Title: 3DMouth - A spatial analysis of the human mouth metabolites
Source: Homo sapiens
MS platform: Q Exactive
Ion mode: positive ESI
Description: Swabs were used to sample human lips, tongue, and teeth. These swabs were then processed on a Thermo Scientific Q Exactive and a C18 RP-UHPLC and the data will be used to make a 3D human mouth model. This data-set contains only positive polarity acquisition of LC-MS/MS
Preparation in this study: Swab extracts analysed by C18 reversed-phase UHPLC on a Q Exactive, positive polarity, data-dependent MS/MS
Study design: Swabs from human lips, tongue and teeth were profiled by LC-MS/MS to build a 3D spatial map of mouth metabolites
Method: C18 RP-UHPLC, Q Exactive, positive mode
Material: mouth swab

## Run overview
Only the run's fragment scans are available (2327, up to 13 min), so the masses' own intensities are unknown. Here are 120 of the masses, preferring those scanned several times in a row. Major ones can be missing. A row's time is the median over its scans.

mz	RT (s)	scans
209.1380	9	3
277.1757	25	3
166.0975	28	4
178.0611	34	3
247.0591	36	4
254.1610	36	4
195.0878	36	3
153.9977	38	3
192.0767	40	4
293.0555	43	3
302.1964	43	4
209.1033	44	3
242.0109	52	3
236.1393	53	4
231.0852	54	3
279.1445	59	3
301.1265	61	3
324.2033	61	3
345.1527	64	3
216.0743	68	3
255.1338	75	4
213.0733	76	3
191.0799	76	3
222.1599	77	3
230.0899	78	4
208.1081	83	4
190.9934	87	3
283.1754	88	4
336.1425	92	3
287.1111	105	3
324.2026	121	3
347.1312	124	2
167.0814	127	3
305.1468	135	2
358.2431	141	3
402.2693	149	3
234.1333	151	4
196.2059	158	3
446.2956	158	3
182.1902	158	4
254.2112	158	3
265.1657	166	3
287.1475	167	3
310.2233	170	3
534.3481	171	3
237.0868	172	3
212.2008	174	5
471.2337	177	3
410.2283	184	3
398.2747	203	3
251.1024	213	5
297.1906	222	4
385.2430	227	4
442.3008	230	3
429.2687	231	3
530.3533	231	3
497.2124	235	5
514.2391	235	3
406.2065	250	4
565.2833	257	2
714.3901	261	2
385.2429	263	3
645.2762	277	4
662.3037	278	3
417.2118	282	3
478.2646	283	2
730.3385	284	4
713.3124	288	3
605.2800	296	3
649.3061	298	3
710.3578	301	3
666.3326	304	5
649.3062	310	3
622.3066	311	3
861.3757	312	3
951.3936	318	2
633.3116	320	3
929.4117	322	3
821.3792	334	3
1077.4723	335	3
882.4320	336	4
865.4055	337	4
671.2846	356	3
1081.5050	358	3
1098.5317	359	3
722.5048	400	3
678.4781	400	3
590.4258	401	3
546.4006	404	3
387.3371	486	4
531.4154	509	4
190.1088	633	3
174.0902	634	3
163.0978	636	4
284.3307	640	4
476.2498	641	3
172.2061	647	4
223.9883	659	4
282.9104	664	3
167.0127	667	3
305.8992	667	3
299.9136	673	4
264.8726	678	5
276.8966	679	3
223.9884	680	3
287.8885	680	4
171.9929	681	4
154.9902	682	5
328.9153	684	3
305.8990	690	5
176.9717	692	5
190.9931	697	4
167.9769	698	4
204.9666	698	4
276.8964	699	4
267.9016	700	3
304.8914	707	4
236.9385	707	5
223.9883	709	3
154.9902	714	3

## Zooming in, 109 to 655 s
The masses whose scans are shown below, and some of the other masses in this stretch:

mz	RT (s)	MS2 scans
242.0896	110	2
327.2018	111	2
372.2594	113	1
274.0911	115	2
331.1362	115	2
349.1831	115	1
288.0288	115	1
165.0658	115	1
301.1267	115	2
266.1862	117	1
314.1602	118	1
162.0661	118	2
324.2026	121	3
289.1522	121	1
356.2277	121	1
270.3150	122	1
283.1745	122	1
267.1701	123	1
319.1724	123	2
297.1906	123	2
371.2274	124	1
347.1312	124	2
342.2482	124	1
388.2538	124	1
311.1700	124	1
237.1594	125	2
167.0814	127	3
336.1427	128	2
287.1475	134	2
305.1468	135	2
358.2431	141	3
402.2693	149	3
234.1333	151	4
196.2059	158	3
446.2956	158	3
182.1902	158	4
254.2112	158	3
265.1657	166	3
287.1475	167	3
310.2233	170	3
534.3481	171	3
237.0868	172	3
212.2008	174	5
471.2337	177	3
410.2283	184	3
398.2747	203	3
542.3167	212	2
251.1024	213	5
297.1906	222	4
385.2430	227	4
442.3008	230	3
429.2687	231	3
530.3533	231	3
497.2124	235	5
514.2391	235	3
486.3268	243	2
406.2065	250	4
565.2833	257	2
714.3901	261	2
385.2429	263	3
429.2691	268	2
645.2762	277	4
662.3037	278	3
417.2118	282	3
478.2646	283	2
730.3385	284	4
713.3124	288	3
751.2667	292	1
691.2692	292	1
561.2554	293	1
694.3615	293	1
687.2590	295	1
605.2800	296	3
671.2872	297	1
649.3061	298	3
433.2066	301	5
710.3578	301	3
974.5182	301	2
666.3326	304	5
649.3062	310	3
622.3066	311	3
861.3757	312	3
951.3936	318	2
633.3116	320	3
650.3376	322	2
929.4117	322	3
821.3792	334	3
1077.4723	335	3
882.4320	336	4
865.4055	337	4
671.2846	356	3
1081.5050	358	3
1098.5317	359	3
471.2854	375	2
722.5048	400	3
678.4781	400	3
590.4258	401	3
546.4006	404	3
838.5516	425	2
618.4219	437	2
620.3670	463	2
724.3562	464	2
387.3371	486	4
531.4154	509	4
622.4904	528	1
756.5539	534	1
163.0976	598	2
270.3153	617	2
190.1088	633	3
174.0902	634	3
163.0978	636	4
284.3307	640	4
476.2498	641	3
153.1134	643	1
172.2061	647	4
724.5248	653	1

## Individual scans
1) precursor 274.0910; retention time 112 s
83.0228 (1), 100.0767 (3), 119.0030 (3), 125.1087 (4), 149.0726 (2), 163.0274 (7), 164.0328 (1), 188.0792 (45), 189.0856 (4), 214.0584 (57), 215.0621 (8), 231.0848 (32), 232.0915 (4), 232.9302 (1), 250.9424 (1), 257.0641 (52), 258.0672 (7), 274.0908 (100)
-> Tentative composition C10H13N5NaO3+.
Assigned peaks: 274.0908: precursor; 257.0641: C10H10N4NaO3+ (NH3 lost); 231.0848: C9H12N4NaO2+ (HNCO lost); 214.0584: C9H9N3NaO2+ (CH4N2O lost); 149.0726: C8H9N2O+; 125.1087: C7H13N2+; 100.0767: C5H10NO+

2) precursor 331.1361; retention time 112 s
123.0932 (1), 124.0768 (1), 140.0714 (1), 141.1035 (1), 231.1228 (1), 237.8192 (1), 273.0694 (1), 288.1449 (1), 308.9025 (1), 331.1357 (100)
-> Ion formula C13H24NaO8+; adduct and structure open. Another ion of the same compound would help confirm this.

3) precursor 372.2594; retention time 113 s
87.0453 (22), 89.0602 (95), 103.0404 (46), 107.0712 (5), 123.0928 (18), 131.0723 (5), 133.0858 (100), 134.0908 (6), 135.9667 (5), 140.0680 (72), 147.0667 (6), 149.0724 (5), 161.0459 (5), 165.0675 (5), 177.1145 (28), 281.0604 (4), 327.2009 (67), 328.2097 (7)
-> Ion formula C16H38NO8+; adduct and structure open. A better scan would help confirm this.
Assigned peaks: 327.2009: C14H31O8+ (C2H7N lost); 161.0459: C6H9O5+; 147.0667: C6H11O4+; 107.0712: C4H11O3+; 103.0404: C4H7O3+; 89.0602: C4H9O2+; 87.0453: C4H7O2+

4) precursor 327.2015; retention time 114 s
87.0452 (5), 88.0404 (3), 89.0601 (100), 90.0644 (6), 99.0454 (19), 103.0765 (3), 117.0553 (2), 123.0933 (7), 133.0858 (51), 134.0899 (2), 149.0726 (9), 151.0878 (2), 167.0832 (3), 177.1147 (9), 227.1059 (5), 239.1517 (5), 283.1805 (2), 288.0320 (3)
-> [M+H]+ of C14H30O8: heptaethylene glycol, OCCOCCOCCOCCOCCOCCOCCO. Class: Organooxygen compounds.
Assigned peaks: 239.1517: C10H23O6+ (C4H8O2 lost); 99.0454: C5H7O2+; 89.0601: C4H9O2+; 87.0452: C4H7O2+
Candidates for C14H30O8 [M+H]+, with the chance of each: heptaethylene glycol, OCCOCCOCCOCCOCCOCCOCCO: 97%; none of these: 3%

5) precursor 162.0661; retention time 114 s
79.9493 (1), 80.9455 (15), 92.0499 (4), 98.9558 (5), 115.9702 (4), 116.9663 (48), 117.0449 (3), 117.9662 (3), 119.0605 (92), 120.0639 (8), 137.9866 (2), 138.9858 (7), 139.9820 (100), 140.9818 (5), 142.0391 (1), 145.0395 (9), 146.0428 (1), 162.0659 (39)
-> Likely formula C8H7N3O ([M+H]+, ion C8H8N3O+). Some main peaks are unassigned, so the spectrum may be mixed.

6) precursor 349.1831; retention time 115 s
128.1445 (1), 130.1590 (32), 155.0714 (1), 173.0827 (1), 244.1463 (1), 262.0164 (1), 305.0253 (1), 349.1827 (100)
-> Appears at about the same time as scan 4, and the two masses fit one molecule, C14H30O8, as [M+H]+ there and [M+Na]+ here. That would make the ion C14H30NaO8+.

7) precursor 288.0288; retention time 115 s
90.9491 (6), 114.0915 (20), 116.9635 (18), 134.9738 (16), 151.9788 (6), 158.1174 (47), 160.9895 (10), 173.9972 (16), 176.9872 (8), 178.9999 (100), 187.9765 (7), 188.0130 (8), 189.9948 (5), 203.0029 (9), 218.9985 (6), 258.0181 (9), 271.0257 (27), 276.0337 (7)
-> Reads as iron adduct ion (FeC10H16O6+).

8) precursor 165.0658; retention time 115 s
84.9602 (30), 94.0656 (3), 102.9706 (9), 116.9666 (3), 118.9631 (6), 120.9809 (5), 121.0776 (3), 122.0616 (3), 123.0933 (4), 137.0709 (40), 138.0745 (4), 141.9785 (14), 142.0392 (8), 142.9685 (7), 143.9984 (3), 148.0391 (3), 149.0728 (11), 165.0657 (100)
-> Tentative composition C8H9N2O2+.

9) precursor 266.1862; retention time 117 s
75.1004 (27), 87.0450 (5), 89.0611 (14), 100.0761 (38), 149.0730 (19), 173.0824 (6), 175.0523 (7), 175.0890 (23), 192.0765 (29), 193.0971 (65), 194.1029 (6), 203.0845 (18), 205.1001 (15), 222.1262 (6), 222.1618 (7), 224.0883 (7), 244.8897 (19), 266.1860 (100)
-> Ion formula C14H24N3O2+; adduct and structure open. A better scan would help confirm this.

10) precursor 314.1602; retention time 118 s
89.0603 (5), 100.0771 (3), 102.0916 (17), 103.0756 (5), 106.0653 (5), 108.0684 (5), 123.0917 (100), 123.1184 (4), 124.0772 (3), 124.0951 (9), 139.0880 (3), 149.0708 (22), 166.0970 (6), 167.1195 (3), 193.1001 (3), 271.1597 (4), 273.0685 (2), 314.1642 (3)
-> Tentative composition C16H20N5O2+. A better scan would help confirm this.
Assigned peaks: 314.1642: precursor; 166.0970: C8H12N3O+; 149.0708: C8H9N2O+; 123.0917: C7H11N2+; 106.0653: C7H8N+; 103.0756: C5H11O2+; 102.0916: C5H12NO+

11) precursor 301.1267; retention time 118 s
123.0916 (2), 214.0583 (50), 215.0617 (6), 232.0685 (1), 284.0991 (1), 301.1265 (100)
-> Ion formula C12H22NaO7+; adduct and structure open. Another ion of the same compound would help confirm this.

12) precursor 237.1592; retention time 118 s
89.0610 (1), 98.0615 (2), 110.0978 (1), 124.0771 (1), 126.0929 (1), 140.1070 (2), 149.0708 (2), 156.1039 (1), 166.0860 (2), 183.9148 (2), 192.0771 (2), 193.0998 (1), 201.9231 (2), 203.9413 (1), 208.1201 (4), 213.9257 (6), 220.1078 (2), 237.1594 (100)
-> By mass alone: 156.1039 C8H14NO2+, 126.0929 C7H12NO+, 110.0978 C7H12N+, 98.0615 C5H8NO+, 89.0610 C4H9O2+. No formula scored well. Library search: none.

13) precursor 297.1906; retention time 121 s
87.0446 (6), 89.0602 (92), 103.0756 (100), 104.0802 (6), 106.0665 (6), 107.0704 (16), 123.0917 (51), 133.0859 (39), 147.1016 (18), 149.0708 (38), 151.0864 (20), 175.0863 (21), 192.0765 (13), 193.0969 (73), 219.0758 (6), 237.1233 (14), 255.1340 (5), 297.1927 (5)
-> Tentatively hexaethylene glycol monomethyl ether, COCCOCCOCCOCCOCCOCCO or a related isomer (C13H28O7, [M+H]+).
Assigned peaks: 297.1927: precursor; 147.1016: C7H15O3+; 107.0704: C4H11O3+; 103.0756: C5H11O2+; 89.0602: C4H9O2+; 87.0446: C4H7O2+
Candidates for C13H28O7 [M+H]+, with the chance of each: hexaethylene glycol monomethyl ether, COCCOCCOCCOCCOCCOCCO: 39%; none of these: 61%

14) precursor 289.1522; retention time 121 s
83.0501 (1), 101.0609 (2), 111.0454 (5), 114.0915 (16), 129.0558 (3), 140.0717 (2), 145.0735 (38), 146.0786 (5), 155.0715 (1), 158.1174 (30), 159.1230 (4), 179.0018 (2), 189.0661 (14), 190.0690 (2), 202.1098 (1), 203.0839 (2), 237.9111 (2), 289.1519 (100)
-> Tentative composition C14H22N2NaO3+. Another ion of the same compound would help confirm this.
Assigned peaks: 289.1519: precursor; 158.1174: C8H16NO2+; 145.0735: C7H10N2Na+; 140.0717: C7H10NO2+; 129.0558: C6H9O3+; 114.0915: C6H12NO+; 111.0454: C6H7O2+; 101.0609: C5H9O2+

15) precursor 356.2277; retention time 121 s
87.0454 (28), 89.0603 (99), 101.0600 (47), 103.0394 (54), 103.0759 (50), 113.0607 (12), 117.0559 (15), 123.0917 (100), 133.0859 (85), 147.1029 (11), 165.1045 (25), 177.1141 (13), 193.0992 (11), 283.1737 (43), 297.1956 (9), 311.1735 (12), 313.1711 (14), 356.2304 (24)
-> By mass alone: 103.0394 C4H7O3+, 89.0603 C4H9O2+, 87.0454 C4H7O2+. No formula scored well. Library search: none.

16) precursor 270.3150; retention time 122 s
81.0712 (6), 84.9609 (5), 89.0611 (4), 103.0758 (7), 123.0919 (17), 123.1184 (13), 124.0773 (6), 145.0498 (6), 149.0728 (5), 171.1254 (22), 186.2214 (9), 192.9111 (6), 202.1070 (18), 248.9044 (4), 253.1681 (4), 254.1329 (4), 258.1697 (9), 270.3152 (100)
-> Tentative composition C18H40N+. A better scan would help confirm this.

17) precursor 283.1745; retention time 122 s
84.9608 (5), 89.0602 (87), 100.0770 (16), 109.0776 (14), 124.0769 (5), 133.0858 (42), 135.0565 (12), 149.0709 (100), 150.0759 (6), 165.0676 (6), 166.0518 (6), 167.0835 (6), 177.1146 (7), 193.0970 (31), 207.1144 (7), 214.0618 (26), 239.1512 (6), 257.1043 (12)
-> Ion formula C12H27O7+; adduct and structure open. Some main peaks are unassigned, so the spectrum may be mixed.

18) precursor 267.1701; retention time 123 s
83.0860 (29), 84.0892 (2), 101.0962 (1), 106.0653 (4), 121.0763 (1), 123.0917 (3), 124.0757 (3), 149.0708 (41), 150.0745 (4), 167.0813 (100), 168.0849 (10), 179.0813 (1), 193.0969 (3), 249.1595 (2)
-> Tentative composition C14H23N2O3+.
Assigned peaks: 167.0813: C8H11N2O2+; 149.0708: C8H9N2O+; 106.0653: C7H8N+; 83.0860: C6H11+

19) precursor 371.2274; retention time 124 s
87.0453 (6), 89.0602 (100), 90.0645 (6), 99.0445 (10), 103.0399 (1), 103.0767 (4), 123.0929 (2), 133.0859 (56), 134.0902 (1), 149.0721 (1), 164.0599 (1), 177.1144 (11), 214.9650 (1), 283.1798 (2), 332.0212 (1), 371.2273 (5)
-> [M+H]+ of C16H34O9: Octaethylene glycol, OCCOCCOCCOCCOCCOCCOCCOCCO.
Assigned peaks: 371.2273: precursor; 177.1144: C8H17O4+; 103.0767: C5H11O2+; 99.0445: C5H7O2+; 89.0602: C4H9O2+; 87.0453: C4H7O2+
Candidates for C16H34O9 [M+H]+, with the chance of each: Octaethylene glycol, OCCOCCOCCOCCOCCOCCOCCOCCO: 90%; none of these: 10%

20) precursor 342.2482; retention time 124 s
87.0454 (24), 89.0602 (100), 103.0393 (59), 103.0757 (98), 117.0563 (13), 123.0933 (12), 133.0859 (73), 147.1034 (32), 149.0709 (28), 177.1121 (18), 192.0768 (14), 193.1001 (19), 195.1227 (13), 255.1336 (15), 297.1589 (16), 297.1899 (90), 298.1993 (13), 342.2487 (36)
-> Likely formula C15H32O7 ([M+NH4]+, ion C15H36NO7+). A better scan would help confirm this.
Assigned peaks: 342.2487: precursor; 297.1899: C13H29O7+ (C2H7N lost); 195.1227: C8H19O5+; 177.1121: C8H17O4+; 147.1034: C7H15O3+; 117.0563: C5H9O3+; 103.0757: C5H11O2+; 103.0393: C4H7O3+; 89.0602: C4H9O2+; 87.0454: C4H7O2+

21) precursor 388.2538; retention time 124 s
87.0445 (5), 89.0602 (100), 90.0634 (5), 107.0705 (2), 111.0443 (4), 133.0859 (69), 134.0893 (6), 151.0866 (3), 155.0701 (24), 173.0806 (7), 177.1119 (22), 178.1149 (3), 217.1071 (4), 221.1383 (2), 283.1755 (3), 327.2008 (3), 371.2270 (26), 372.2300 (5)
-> Elutes with scan 19, and together they fit one molecule, C16H34O9, as [M+H]+ there and [M+NH4]+ here. [M+NH4]+ of C16H34O9; best candidate, uncertain: Octaethylene glycol, OCCOCCOCCOCCOCCOCCOCCOCCO. Class: Organooxygen compounds.
Assigned peaks: 371.2270: C16H35O9+ (NH3 lost); 177.1119: C8H17O4+; 173.0806: C8H13O4+; 89.0602: C4H9O2+; 87.0445: C4H7O2+
Candidates for C16H34O9 [M+NH4]+, with the chance of each: Octaethylene glycol, OCCOCCOCCOCCOCCOCCOCCOCCO: 54%; none of these: 46%

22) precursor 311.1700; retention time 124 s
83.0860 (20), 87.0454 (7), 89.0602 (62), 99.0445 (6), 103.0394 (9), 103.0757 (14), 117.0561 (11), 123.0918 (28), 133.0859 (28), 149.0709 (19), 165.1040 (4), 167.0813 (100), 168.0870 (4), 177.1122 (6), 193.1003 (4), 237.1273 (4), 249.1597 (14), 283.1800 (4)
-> Tentative composition C13H27O8+. Some main peaks are unassigned, so the spectrum may be mixed.

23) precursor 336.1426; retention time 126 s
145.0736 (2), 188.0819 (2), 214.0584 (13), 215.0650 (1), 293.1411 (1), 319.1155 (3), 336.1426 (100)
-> Likely formula C16H19N5O2 ([M+Na]+, ion C16H19N5NaO2+).
Assigned peaks: 336.1426: precursor; 319.1155: C16H16N4NaO2+ (NH3 lost); 293.1411: C15H18N4NaO+ (HNCO lost); 214.0584: C9H9N3NaO2+

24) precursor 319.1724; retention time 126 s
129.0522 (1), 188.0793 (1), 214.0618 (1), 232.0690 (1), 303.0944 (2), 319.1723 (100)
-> Comes out with scan 13, and the two masses fit one molecule, C13H28O7, as [M+H]+ there and [M+Na]+ here. The ion is then C13H28NaO7+.

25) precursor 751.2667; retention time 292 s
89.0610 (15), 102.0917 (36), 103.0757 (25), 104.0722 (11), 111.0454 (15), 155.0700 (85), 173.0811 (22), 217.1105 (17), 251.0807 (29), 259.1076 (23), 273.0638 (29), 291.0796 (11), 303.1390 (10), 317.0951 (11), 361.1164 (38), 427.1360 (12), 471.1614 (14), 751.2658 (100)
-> By mass alone: 104.0722 C4H10NO2+, 89.0610 C4H9O2+. No formula scored well. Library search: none.

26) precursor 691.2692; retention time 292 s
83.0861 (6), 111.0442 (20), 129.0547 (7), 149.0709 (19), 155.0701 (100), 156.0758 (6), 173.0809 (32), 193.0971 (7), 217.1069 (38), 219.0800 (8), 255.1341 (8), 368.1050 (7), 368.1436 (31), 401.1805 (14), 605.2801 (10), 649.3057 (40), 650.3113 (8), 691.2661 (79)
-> By mass alone: 83.0861 C6H11+. No formula scored well. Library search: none.

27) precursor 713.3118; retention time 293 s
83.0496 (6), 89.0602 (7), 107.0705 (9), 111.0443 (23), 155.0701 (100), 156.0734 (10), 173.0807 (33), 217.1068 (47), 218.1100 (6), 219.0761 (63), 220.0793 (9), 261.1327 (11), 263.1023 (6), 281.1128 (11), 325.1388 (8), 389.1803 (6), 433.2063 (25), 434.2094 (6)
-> By mass alone: 107.0705 C4H11O3+, 89.0602 C4H9O2+. No formula scored well. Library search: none.

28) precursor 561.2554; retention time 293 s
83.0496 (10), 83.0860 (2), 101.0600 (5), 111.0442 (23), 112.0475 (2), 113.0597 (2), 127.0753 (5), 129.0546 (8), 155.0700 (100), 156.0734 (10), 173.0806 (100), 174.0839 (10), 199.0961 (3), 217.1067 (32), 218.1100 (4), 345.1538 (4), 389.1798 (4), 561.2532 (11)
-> Tentative composition C24H42NaO13+. Another ion of the same compound would help confirm this.
Assigned peaks: 561.2532: precursor; 129.0546: C6H9O3+; 127.0753: C7H11O2+; 111.0442: C6H7O2+; 101.0600: C5H9O2+; 83.0496: C5H7O+

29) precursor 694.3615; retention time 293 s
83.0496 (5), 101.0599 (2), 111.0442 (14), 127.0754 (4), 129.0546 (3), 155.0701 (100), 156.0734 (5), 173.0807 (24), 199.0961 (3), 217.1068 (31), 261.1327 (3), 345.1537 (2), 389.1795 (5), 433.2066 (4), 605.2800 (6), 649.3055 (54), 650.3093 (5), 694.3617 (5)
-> Mass differences fit C2H7N to 649.3055. Candidate ion formulas, none certain: C39H52NO10+ 0.14; C32H56NO15+ 0.10. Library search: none.

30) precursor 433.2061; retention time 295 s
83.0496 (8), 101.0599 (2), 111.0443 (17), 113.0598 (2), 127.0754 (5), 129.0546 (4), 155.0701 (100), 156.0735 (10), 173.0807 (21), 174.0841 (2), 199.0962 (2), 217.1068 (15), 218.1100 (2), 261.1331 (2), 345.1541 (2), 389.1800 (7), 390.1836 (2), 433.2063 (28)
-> [M+H]+ of C20H32O10; best candidate, uncertain: 1,4,7,14,17,20-hexaoxacyclohexacosane-8,13,21,26-tetrone, O=C1CCCCC(=O)OCCOCCOC(=O)CCCCC(=O)OCCOCCO1.
Assigned peaks: 433.2063: precursor; 389.1800: C18H29O9+ (C2H4O lost); 217.1068: C10H17O5+; 173.0807: C8H13O4+; 127.0754: C7H11O2+; 111.0443: C6H7O2+; 83.0496: C5H7O+
Candidates for C20H32O10 [M+H]+, with the chance of each: 1,4,7,14,17,20-hexaoxacyclohexacosane-8,13,21,26-tetrone, O=C1CCCCC(=O)OCCOCCOC(=O)CCCCC(=O)OCCOCCO1: 67%; none of these: 33%

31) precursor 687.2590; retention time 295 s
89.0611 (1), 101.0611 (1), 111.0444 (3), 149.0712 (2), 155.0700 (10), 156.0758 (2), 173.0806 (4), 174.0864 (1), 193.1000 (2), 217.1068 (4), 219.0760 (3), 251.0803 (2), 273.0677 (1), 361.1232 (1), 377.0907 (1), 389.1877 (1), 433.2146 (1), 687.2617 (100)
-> Tentative composition C30H48KO15+. Another ion of the same compound would help confirm this.
Assigned peaks: 687.2617: precursor; 273.0677: C17H14KO+; 217.1068: C10H17O5+; 173.0806: C8H13O4+; 111.0444: C6H7O2+; 101.0611: C5H9O2+; 89.0611: C4H9O2+

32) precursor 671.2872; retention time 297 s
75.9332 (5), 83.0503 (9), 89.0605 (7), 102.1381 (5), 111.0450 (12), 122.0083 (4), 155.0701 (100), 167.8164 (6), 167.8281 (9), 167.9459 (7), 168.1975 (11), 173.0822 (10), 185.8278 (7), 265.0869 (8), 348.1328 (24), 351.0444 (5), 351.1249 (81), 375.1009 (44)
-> Likely formula C30H48O15 ([M+Na]+, ion C30H48NaO15+). Another ion of the same compound would help confirm this.
Assigned peaks: 173.0822: C8H13O4+; 111.0450: C6H7O2+; 89.0605: C4H9O2+; 83.0503: C5H7O+

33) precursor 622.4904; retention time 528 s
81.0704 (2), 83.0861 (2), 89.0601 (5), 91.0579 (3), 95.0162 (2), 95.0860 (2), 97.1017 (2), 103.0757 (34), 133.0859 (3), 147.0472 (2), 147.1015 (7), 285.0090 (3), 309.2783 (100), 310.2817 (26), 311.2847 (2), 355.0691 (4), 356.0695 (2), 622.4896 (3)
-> Likely formula C33H64O9 ([M+NH4]+, ion C33H68NO9+). Class: Fatty Acyls.
Assigned peaks: 622.4896: precursor; 309.2783: C20H37O2+; 147.1015: C7H15O3+; 103.0757: C5H11O2+
Candidates for C33H64O9 [M+NH4]+, with the chance of each: CCCCCCCCC=CCCCCCCCC(=O)OCCOCCOCCOCCOCCOCCOCCOC (in silico): 17%; none of these: 83%

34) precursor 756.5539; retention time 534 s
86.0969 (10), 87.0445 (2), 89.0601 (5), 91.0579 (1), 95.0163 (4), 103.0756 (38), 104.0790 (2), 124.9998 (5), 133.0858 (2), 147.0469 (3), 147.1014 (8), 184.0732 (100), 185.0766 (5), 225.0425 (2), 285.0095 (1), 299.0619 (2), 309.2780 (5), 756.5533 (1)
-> PC 34:3, C42H78NO8P, [M+H]+; phosphatidylcholine by its class-specific fragments.
Assigned peaks: 756.5533: precursor; 309.2780: C20H37O2+; 184.0732: C5H15NO4P+; 147.1014: C7H15O3+; 124.9998: C2H6O4P+; 103.0756: C5H11O2+; 86.0969: C5H12N+

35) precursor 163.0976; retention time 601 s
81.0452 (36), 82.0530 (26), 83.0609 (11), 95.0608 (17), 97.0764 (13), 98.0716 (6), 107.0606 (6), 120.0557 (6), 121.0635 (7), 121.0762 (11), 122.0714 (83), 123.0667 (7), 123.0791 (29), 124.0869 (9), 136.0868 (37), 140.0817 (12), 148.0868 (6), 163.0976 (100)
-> Ion formula C8H11N4+; adduct and structure open.
Assigned peaks: 163.0976: precursor; 136.0868: C7H10N3+ (HCN lost); 124.0869: C6H10N3+ (C2HN lost); 123.0667: C5H7N4+ (C3H4 lost); 122.0714: C6H8N3+ (C2H3N lost); 121.0762: C7H9N2+ (CH2N2 lost); 120.0557: C6H6N3+ (C2H5N lost); 107.0606: C6H7N2+ (C2H4N2 lost); 98.0716: C4H8N3+ (C4H3N lost); 97.0764: C5H9N2+ (C3H2N2 lost); 95.0608: C5H7N2+ (C3H4N2 lost); 83.0609: C4H7N2+ (C4H4N2 lost); 81.0452: C4H5N2+ (C4H6N2 lost)

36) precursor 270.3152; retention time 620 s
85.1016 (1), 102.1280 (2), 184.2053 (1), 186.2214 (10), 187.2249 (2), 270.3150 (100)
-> Ion formula C18H40N+; adduct and structure open. Class: Organonitrogen compounds.
Assigned peaks: 270.3150: precursor; 186.2214: C12H28N+ (C6H12 lost); 184.2053: C12H26N+ (C6H14 lost); 102.1280: C6H16N+; 85.1016: C6H13+

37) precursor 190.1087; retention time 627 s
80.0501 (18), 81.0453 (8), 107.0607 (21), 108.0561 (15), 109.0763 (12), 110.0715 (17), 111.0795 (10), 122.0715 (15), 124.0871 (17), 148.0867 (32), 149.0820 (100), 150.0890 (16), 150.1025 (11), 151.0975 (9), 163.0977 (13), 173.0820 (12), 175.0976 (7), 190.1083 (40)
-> Ion formula C9H12N5+; adduct and structure open.
Assigned peaks: 190.1083: precursor; 173.0820: C9H9N4+ (NH3 lost); 163.0977: C8H11N4+ (HCN lost); 151.0975: C7H11N4+ (C2HN lost); 150.1025: C8H12N3+ (CN2 lost); 149.0820: C7H9N4+ (C2H3N lost); 148.0867: C8H10N3+ (CH2N2 lost); 124.0871: C6H10N3+ (C3H2N2 lost); 122.0715: C6H8N3+ (C3H4N2 lost); 110.0715: C5H8N3+ (C4H4N2 lost); 109.0763: C6H9N2+ (C3H3N3 lost); 108.0561: C5H6N3+ (C4H6N2 lost); 107.0607: C6H7N2+ (C3H5N3 lost); 81.0453: C4H5N2+; 80.0501: C5H6N+

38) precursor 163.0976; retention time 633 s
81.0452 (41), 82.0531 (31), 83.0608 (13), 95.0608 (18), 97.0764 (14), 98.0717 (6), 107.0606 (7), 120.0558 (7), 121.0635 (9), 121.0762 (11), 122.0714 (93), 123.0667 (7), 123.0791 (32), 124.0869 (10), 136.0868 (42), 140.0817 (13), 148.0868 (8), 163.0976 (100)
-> Ion formula C8H11N4+; adduct and structure open.
Assigned peaks: 163.0976: precursor; 136.0868: C7H10N3+ (HCN lost); 124.0869: C6H10N3+ (C2HN lost); 123.0667: C5H7N4+ (C3H4 lost); 122.0714: C6H8N3+ (C2H3N lost); 121.0762: C7H9N2+ (CH2N2 lost); 120.0558: C6H6N3+ (C2H5N lost); 107.0606: C6H7N2+ (C2H4N2 lost); 98.0717: C4H8N3+ (C4H3N lost); 97.0764: C5H9N2+ (C3H2N2 lost); 95.0608: C5H7N2+ (C3H4N2 lost); 83.0608: C4H7N2+ (C4H4N2 lost); 81.0452: C4H5N2+ (C4H6N2 lost)

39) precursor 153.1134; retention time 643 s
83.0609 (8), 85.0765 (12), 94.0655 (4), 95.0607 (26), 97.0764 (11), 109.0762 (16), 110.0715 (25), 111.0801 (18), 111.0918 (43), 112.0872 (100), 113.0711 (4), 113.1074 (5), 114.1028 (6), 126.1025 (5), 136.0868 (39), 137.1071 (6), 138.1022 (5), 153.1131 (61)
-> Ion formula C7H13N4+; adduct and structure open.
Assigned peaks: 153.1131: precursor; 136.0868: C7H10N3+ (NH3 lost); 126.1025: C6H12N3+ (HCN lost); 114.1028: C5H12N3+ (C2HN lost); 113.1074: C6H13N2+ (CN2 lost); 112.0872: C5H10N3+ (C2H3N lost); 111.0918: C6H11N2+ (CH2N2 lost); 110.0715: C5H8N3+ (C2H5N lost); 109.0762: C6H9N2+ (CH4N2 lost); 97.0764: C5H9N2+ (C2H4N2 lost); 95.0607: C5H7N2+ (C2H6N2 lost); 85.0765: C4H9N2+ (C3H4N2 lost); 83.0609: C4H7N2+ (C3H6N2 lost)

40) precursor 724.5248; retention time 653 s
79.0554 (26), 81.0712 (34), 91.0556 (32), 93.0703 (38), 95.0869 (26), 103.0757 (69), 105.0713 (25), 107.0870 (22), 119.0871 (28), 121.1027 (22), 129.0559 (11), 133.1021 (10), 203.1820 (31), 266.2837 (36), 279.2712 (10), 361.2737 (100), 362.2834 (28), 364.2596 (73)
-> Ion formula C41H75NO7P+; adduct and structure open.
Assigned peaks: 364.2596: C18H39NO4P+; 361.2737: C23H37O3+; 279.2712: C19H35O+; 266.2837: C18H36N+; 203.1820: C15H23+; 129.0559: C6H9O3+; 121.1027: C9H13+; 119.0871: C9H11+; 107.0870: C8H11+; 105.0713: C8H9+; 103.0757: C5H11O2+; 95.0869: C7H11+; 93.0703: C7H9+; 91.0556: C7H7+; 81.0712: C6H9+; 79.0554: C6H7+

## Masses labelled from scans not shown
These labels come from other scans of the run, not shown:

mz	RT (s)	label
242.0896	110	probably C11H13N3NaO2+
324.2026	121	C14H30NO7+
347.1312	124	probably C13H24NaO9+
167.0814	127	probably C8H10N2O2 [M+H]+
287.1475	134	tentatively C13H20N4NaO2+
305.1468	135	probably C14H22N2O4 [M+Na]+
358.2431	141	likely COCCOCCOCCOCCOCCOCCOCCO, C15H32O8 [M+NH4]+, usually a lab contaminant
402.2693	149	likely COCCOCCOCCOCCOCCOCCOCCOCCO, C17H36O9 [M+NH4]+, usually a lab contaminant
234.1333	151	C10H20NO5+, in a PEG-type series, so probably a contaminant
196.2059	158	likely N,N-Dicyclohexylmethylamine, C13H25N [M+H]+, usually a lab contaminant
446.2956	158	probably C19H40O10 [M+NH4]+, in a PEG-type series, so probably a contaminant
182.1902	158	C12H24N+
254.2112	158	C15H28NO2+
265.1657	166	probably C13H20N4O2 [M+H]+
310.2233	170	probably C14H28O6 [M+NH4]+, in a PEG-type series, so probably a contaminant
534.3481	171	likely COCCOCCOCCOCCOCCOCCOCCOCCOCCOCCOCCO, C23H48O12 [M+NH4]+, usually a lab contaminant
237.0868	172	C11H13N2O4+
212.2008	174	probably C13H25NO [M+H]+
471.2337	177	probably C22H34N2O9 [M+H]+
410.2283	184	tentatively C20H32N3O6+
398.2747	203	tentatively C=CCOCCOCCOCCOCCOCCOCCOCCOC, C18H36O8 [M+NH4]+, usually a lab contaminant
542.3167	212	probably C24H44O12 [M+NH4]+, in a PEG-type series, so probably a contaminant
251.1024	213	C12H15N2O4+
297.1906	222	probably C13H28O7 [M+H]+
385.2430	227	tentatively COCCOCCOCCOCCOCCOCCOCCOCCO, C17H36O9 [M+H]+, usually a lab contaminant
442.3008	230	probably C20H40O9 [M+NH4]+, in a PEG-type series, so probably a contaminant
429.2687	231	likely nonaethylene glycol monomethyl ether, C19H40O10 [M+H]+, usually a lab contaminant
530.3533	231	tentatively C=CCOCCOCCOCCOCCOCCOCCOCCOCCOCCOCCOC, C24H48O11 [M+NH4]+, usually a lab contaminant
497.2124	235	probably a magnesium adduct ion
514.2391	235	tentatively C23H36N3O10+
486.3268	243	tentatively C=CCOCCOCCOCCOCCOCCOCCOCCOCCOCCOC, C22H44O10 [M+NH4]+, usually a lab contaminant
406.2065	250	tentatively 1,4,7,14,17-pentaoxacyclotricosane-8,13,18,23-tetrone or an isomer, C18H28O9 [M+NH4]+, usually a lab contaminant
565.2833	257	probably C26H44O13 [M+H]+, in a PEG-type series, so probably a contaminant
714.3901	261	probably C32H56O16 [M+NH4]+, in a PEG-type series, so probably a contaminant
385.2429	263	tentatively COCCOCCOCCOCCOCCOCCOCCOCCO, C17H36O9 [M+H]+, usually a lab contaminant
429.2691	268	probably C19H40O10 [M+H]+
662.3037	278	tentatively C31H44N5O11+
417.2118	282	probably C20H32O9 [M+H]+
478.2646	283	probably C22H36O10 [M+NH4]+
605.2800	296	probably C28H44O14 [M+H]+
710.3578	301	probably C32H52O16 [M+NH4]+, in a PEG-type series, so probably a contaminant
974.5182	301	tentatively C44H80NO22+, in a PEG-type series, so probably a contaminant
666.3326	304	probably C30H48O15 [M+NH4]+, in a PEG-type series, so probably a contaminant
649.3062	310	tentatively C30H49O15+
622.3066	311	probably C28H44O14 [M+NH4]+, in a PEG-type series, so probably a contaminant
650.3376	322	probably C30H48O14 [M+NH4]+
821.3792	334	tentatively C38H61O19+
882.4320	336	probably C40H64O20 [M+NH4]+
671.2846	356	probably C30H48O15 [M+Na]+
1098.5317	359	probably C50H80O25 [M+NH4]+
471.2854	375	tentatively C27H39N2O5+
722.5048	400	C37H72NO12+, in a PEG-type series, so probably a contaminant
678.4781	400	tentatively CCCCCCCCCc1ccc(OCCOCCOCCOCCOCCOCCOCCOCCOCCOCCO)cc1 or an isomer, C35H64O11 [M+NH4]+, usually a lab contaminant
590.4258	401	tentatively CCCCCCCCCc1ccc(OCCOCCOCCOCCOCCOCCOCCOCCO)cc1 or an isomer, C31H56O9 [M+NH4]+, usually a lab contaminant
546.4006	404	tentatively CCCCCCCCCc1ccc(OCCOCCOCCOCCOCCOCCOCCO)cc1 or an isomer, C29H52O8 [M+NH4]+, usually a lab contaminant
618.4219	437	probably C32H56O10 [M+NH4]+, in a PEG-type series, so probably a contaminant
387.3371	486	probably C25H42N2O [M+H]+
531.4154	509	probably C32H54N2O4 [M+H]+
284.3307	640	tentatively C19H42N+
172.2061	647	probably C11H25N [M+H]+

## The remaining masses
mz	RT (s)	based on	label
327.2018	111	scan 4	heptaethylene glycol, C14H30O8 [M+H]+, usually a lab contaminant
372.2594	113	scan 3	probably C16H38NO8+
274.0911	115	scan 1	tentatively C10H13N5NaO3+
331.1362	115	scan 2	probably C13H24NaO8+
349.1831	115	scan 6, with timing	probably [M+Na]+ of the molecule that gives 327.2018 (heptaethylene glycol), usually a lab contaminant
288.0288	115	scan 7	probably an iron adduct ion
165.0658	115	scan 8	tentatively C8H9N2O2+
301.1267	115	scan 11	probably C12H22NaO7+
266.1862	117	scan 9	probably C14H24N3O2+
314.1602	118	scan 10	tentatively C16H20N5O2+
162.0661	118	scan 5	probably C8H7N3O [M+H]+ (the spectrum may be mixed)
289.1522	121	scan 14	tentatively C14H22N2NaO3+
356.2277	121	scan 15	unknown
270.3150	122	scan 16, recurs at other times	tentatively C18H40N+ (perhaps background, or a peak's tail)
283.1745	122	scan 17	probably C12H27O7+ (the spectrum may be mixed)
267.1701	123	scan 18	tentatively C14H23N2O3+
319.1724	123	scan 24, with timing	probably [M+Na]+ of the molecule that gives 297.1906 (tentatively hexaethylene glycol monomethyl ether or an isomer), usually a lab contaminant
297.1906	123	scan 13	tentatively hexaethylene glycol monomethyl ether or an isomer, C13H28O7 [M+H]+, usually a lab contaminant
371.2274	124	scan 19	Octaethylene glycol, C16H34O9 [M+H]+, usually a lab contaminant
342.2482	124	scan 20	probably C15H32O7 [M+NH4]+, in a PEG-type series, so probably a contaminant
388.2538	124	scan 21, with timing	probably [M+NH4]+ of the molecule that gives 371.2274 (Octaethylene glycol), usually a lab contaminant
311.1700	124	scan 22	tentatively C13H27O8+ (the spectrum may be mixed)
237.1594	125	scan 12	unknown
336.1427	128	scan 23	probably C16H19N5O2 [M+Na]+
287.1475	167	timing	probably [M+Na]+ of the molecule that gives 265.1657 (C13H20N4O2)
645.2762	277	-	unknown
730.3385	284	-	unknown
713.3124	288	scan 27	unknown
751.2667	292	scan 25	unknown
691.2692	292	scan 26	unknown
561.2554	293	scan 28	tentatively C24H42NaO13+
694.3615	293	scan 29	unknown
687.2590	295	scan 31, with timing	probably [M+K]+ of the molecule that gives 671.2872 (C30H48O15)
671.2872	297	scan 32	probably C30H48O15 [M+Na]+
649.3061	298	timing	probably [M+H]+ of the molecule that gives 671.2872 (C30H48O15)
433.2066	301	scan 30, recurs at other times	tentatively 1,4,7,14,17,20-hexaoxacyclohexacosane-8,13,21,26-tetrone, C20H32O10 [M+H]+, usually a lab contaminant (perhaps background, or a peak's tail)
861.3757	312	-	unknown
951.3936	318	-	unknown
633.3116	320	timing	probably [M+H]+ of the molecule that gives 650.3376 (C30H48O14)
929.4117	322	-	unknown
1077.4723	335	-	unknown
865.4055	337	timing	probably [M+H]+ of the molecule that gives 882.4320 (C40H64O20)
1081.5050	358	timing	probably [M+H]+ of the molecule that gives 1098.5317 (C50H80O25)
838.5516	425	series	probably a PEG-type polymer or detergent, one of a series with steps of C2H4O
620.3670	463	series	probably a PEG-type polymer or detergent, one of a series with steps of C2H4O
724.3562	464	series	probably a PEG-type polymer or detergent, one of a series with steps of C2H4O
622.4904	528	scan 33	probably C33H64O9 [M+NH4]+
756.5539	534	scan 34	PC 34:3, C42H78NO8P [M+H]+
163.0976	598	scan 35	C8H11N4+
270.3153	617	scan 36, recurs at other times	C18H40N+ (perhaps background, or a peak's tail)
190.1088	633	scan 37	C9H12N5+
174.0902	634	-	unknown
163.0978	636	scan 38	C8H11N4+
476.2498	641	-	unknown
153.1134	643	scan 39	C7H13N4+
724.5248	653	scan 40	C41H75NO7P+

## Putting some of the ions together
- At 111 s, 2 masses probably come from one molecule, heptaethylene glycol (C14H30O8), usually a lab contaminant: 327.2018 [M+H]+ and 349.1831 [M+Na]+.
- At 123 s, 2 masses probably come from one molecule, tentatively hexaethylene glycol monomethyl ether or an isomer (C13H28O7), usually a lab contaminant: 297.1906 [M+H]+ and 319.1724 [M+Na]+.
- At 124 s, 2 masses probably come from one molecule, Octaethylene glycol (C16H34O9), usually a lab contaminant: 371.2274 [M+H]+ and 388.2538 [M+NH4]+.
- At 166 s, 2 masses probably come from one molecule, C13H20N4O2: 265.1657 [M+H]+ and 287.1475 [M+Na]+.
- At 297 s, 3 masses probably come from one molecule, C30H48O15: 671.2872 [M+Na]+, 649.3061 [M+H]+ and 687.2590 [M+K]+.
- At 322 s, 2 masses probably come from one molecule, C30H48O14: 650.3376 [M+NH4]+ and 633.3116 [M+H]+.
- At 336 s, 2 masses probably come from one molecule, C40H64O20: 882.4320 [M+NH4]+ and 865.4055 [M+H]+.
- At 359 s, 2 masses probably come from one molecule, C50H80O25: 1098.5317 [M+NH4]+ and 1081.5050 [M+H]+.